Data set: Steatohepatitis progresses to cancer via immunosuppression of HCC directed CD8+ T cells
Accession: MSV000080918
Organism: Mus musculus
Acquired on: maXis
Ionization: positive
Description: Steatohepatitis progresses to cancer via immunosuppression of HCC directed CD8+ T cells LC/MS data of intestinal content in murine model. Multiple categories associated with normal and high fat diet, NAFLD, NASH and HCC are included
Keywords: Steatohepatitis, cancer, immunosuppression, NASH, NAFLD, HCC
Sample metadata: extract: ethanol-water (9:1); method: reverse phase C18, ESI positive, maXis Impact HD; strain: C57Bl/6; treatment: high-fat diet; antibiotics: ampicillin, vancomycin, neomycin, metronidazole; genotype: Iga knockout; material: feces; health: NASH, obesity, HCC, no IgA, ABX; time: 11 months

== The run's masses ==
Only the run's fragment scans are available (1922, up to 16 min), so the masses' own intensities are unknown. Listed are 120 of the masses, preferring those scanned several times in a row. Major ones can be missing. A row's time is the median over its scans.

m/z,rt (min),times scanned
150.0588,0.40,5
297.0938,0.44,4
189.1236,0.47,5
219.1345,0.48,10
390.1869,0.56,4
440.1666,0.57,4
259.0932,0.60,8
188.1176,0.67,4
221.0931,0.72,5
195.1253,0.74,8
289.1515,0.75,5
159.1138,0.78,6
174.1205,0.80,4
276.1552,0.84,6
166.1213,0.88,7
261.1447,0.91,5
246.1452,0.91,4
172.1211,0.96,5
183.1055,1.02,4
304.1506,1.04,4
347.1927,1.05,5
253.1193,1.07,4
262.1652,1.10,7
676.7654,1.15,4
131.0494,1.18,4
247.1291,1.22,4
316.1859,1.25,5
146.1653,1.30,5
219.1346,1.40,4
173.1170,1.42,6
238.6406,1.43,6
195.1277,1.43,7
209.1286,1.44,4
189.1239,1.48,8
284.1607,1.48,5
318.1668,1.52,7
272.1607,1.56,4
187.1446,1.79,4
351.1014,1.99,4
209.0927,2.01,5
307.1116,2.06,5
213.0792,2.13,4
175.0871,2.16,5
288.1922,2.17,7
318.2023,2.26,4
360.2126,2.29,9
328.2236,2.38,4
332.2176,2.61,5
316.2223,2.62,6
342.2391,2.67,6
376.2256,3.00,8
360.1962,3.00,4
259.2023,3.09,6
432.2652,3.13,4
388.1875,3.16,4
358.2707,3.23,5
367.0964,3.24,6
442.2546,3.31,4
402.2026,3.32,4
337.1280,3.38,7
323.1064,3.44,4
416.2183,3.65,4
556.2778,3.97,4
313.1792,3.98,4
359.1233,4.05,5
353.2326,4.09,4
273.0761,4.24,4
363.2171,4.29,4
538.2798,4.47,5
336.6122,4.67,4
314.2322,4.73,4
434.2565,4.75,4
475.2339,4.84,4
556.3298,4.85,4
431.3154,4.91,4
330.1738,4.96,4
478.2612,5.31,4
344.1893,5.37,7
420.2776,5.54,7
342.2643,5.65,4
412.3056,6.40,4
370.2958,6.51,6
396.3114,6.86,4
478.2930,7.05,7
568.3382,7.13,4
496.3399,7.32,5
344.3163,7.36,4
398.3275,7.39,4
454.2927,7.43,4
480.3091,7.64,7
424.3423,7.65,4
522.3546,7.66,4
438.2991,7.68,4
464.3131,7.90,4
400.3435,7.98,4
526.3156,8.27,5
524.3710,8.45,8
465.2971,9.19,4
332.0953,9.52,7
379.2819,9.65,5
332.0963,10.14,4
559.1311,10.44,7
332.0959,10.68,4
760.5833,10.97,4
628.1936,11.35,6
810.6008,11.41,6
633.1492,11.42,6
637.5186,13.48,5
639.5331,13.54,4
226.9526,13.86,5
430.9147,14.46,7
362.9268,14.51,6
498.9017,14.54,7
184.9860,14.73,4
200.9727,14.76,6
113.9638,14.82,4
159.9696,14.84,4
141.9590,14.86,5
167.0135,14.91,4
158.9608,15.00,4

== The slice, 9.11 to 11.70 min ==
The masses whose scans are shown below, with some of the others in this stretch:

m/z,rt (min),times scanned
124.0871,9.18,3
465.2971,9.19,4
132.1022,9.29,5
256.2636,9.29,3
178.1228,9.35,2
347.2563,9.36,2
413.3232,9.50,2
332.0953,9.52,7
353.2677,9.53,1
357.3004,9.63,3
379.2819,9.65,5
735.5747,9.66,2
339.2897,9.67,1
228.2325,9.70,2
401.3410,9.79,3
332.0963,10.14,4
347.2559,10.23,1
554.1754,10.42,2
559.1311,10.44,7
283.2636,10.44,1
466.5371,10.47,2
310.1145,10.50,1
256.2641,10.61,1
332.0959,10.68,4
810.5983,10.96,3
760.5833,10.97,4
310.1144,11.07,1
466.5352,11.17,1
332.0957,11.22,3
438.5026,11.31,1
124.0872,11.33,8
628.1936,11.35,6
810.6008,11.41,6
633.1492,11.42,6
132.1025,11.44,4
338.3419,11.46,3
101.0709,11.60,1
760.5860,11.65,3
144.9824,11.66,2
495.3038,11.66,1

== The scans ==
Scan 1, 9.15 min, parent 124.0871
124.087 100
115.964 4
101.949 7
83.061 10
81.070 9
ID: Ion formula C6H10N3+; adduct and structure open.

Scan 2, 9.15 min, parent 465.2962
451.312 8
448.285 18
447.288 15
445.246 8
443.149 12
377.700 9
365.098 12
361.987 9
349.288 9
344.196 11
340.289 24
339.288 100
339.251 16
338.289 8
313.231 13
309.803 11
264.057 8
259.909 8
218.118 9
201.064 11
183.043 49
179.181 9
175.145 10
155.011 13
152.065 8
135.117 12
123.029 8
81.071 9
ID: Best ion formula, uncertain: C23H46O7P+. This scan alone may not settle the call.
Possible structures for C23H45O7P [M+H]+ (probability):
- CCCCCCCCC=CCCCCCCCC(=O)OCC(O)COP(=O)(O)OCC, p=24%
- CCCCCCCCC=CCCCCCCCC(=O)OCC(O)COP(=O)(OC)OC, p=17%
- not listed, p=59%
Fragment ions:
- 81.071 = C6H9+
- 135.117 = C10H15+
- 155.011 = C3H8O5P+
- 179.181 = C13H23+
- 339.251 = C20H35O4+
- 339.288 = C21H39O3+
- 349.288 = C19H42O3P+
- 447.288 = C23H44O6P+ (loss of H2O)

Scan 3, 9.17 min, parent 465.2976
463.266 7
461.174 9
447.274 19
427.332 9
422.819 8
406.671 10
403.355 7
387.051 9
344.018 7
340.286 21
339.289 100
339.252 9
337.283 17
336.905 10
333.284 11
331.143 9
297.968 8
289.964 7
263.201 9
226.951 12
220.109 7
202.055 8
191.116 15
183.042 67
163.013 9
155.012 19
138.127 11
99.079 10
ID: Best ion formula, uncertain: C23H46O7P+. This scan alone may not settle the call.
Possible structures for C23H45O7P [M+H]+ (probability):
- CCCCCCCCC=CCCCCCCCC(=O)OCC(O)COP(=O)(O)OCC, p=31%
- CCCCCCCCC=CCCCCCCCC(=O)OCC(O)COP(=O)(OC)OC, p=26%
- not listed, p=43%
Fragment ions:
- 99.079 = C6H11O+
- 337.283 = C18H42O3P+
- 339.252 = C20H35O4+
- 339.289 = C21H39O3+

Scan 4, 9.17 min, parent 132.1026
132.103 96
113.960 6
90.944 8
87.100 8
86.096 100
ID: Tentatively Leucine, CC(C)CC(N)C(=O)O or a related isomer (C6H13NO2, [M+H]+).
Fragment ions:
- 86.096 = C5H12N+ (loss of CH2O2)
- 132.103 = C6H14NO2+ precursor

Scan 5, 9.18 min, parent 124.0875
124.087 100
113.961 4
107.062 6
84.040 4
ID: Best ion formula, uncertain: C6H10N3+.

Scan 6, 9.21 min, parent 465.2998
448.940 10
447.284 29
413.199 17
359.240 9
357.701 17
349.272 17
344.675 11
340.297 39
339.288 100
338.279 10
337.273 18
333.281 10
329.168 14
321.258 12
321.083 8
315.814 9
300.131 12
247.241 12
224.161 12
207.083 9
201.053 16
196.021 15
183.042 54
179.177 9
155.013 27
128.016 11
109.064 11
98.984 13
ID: Best ion formula, uncertain: C23H46O7P+. This scan alone may not settle the call.
Possible structures for C23H45O7P [M+H]+ (probability):
- CCCCCCCCC=CCCCCCCCC(=O)OCC(O)COP(=O)(O)OCC, p=27%
- CCCCCCCCC=CCCCCCCCC(=O)OCC(O)COP(=O)(OC)OC, p=23%
- not listed, p=50%
Fragment ions:
- 98.984 = H4O4P+
- 109.064 = C7H9O+
- 247.241 = C18H31+
- 321.258 = C17H38O3P+
- 333.281 = C22H37O2+
- 337.273 = C21H37O3+
- 339.288 = C21H39O3+
- 349.272 = C22H37O3+
- 447.284 = C23H44O6P+ (loss of H2O)

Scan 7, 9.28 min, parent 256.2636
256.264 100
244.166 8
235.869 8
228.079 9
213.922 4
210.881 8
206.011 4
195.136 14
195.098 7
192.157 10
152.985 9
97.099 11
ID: Best ion formula, uncertain: C16H34NO+. This scan alone may not settle the call.

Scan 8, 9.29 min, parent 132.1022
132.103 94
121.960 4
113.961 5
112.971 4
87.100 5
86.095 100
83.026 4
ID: Tentatively Leucine, CC(C)CC(N)C(=O)O or a related isomer (C6H13NO2, [M+H]+).
Fragment ions:
- 86.095 = C5H12N+ (loss of CH2O2)
- 132.103 = C6H14NO2+ precursor

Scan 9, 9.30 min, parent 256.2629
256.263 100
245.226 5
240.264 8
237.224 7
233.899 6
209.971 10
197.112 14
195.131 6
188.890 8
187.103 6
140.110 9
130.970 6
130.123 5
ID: Best ion formula, uncertain: C16H34NO+. This scan alone may not settle the call.

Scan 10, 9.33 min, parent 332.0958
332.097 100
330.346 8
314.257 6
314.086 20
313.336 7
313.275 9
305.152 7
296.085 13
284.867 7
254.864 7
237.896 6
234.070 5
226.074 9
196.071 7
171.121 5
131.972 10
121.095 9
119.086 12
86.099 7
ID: Ion formula C11H19NNaO9+; adduct and structure open. Another ion of the same compound would help confirm this.

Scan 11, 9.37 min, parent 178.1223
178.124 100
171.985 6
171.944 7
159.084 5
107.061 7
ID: Best ion formula, uncertain: C11H16NO+.

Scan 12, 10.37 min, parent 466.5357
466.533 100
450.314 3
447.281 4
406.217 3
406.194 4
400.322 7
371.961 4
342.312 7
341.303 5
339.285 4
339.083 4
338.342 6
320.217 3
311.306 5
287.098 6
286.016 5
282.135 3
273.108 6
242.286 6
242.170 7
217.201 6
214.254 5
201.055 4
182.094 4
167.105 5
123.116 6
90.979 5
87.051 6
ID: Best ion formula, uncertain: C32H68N+.

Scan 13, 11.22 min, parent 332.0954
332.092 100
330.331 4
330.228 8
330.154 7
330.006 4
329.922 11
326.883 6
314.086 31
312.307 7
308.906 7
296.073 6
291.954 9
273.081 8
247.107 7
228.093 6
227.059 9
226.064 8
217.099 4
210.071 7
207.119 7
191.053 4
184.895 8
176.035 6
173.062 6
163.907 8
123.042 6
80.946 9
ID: Ion formula C11H19NNaO9+; adduct and structure open. This scan alone may not settle the call.

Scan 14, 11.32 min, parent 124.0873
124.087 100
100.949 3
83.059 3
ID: Ion formula C6H10N3+; adduct and structure open. This scan alone may not settle the call.

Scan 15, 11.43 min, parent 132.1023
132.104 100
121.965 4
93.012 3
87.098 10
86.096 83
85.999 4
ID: Tentative formulas, best first: C6H14NO2+ 0.31. By mass alone: 86.096 C5H12N+. Commonly read as 86.096 (leucine or isoleucine immonium), though other structures fit.

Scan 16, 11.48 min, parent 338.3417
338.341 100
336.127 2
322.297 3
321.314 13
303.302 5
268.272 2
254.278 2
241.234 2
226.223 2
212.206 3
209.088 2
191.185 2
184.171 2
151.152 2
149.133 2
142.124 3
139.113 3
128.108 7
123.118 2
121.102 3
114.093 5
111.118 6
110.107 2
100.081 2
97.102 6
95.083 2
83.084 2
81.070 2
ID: Likely formula C22H43NO ([M+H]+, ion C22H44NO+).
Fragment ions:
- 81.070 = C6H9+
- 83.084 = C6H11+
- 97.102 = C7H13+
- 111.118 = C8H15+
- 114.093 = C6H12NO+
- 121.102 = C9H13+
- 123.118 = C9H15+
- 128.108 = C7H14NO+
- 139.113 = C9H15O+
- 142.124 = C8H16NO+
- 149.133 = C11H17+
- 184.171 = C11H22NO+
- 303.302 = C22H39+ (loss of H2O + NH3)
- 321.314 = C22H41O+ (loss of NH3)
- 338.341 = C22H44NO+ precursor

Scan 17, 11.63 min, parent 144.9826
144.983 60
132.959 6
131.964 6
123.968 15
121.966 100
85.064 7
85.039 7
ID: Reads as inorganic or metal-containing ion. This scan alone may not settle the call.

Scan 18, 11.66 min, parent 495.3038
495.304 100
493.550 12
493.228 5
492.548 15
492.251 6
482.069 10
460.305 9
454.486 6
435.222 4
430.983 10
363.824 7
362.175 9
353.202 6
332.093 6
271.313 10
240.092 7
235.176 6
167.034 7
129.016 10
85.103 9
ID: Best ion formula, uncertain: C29H45NaO3P+. Another ion of the same compound would help confirm this.

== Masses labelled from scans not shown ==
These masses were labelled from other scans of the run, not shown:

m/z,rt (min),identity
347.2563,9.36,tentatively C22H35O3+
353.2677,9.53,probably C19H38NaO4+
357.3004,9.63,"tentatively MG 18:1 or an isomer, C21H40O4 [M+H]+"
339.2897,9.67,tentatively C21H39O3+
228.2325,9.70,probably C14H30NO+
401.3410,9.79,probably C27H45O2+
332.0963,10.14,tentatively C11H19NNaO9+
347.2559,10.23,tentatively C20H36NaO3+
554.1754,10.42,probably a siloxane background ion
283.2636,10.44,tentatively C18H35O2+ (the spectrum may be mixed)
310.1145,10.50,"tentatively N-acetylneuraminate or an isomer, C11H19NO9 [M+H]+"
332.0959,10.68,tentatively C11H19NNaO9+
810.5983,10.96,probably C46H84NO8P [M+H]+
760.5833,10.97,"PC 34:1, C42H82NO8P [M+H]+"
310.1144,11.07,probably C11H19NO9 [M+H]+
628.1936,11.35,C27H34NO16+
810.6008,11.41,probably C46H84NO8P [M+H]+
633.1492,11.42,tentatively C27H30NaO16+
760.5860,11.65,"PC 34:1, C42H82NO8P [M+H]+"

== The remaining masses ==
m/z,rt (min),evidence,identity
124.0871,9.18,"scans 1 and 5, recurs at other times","probably C6H10N3+ (perhaps background, or a peak's tail)"
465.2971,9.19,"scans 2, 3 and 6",tentatively C23H46O7P+
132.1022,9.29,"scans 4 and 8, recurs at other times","tentatively Leucine or an isomer, C6H13NO2 [M+H]+ (perhaps background, or a peak's tail)"
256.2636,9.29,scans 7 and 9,tentatively C16H34NO+
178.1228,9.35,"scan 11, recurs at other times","tentatively C11H16NO+ (perhaps background, or a peak's tail)"
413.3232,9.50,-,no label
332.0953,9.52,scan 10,probably C11H19NNaO9+
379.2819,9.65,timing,probably [M+Na]+ of the molecule that gives 357.3004 (tentatively MG 18:1 or an isomer)
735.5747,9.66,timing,probably [2M+Na]+ of the molecule that gives 357.3004 (tentatively MG 18:1 or an isomer)
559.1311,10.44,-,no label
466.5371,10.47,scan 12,tentatively C32H68N+
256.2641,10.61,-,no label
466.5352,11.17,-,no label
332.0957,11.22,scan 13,probably C11H19NNaO9+
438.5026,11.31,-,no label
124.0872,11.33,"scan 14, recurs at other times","probably C6H10N3+ (perhaps background, or a peak's tail)"
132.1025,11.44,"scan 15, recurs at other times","no label (perhaps background, or a peak's tail)"
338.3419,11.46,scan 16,probably C22H43NO [M+H]+
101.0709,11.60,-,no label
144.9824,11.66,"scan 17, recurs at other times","probably an inorganic or metal-containing ion (perhaps background, or a peak's tail)"
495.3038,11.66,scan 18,tentatively C29H45NaO3P+

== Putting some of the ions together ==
- At 9.63 min, 3 masses probably come from one molecule, tentatively MG 18:1 or an isomer (C21H40O4): 357.3004 [M+H]+, 379.2819 [M+Na]+ and 735.5747 [2M+Na]+.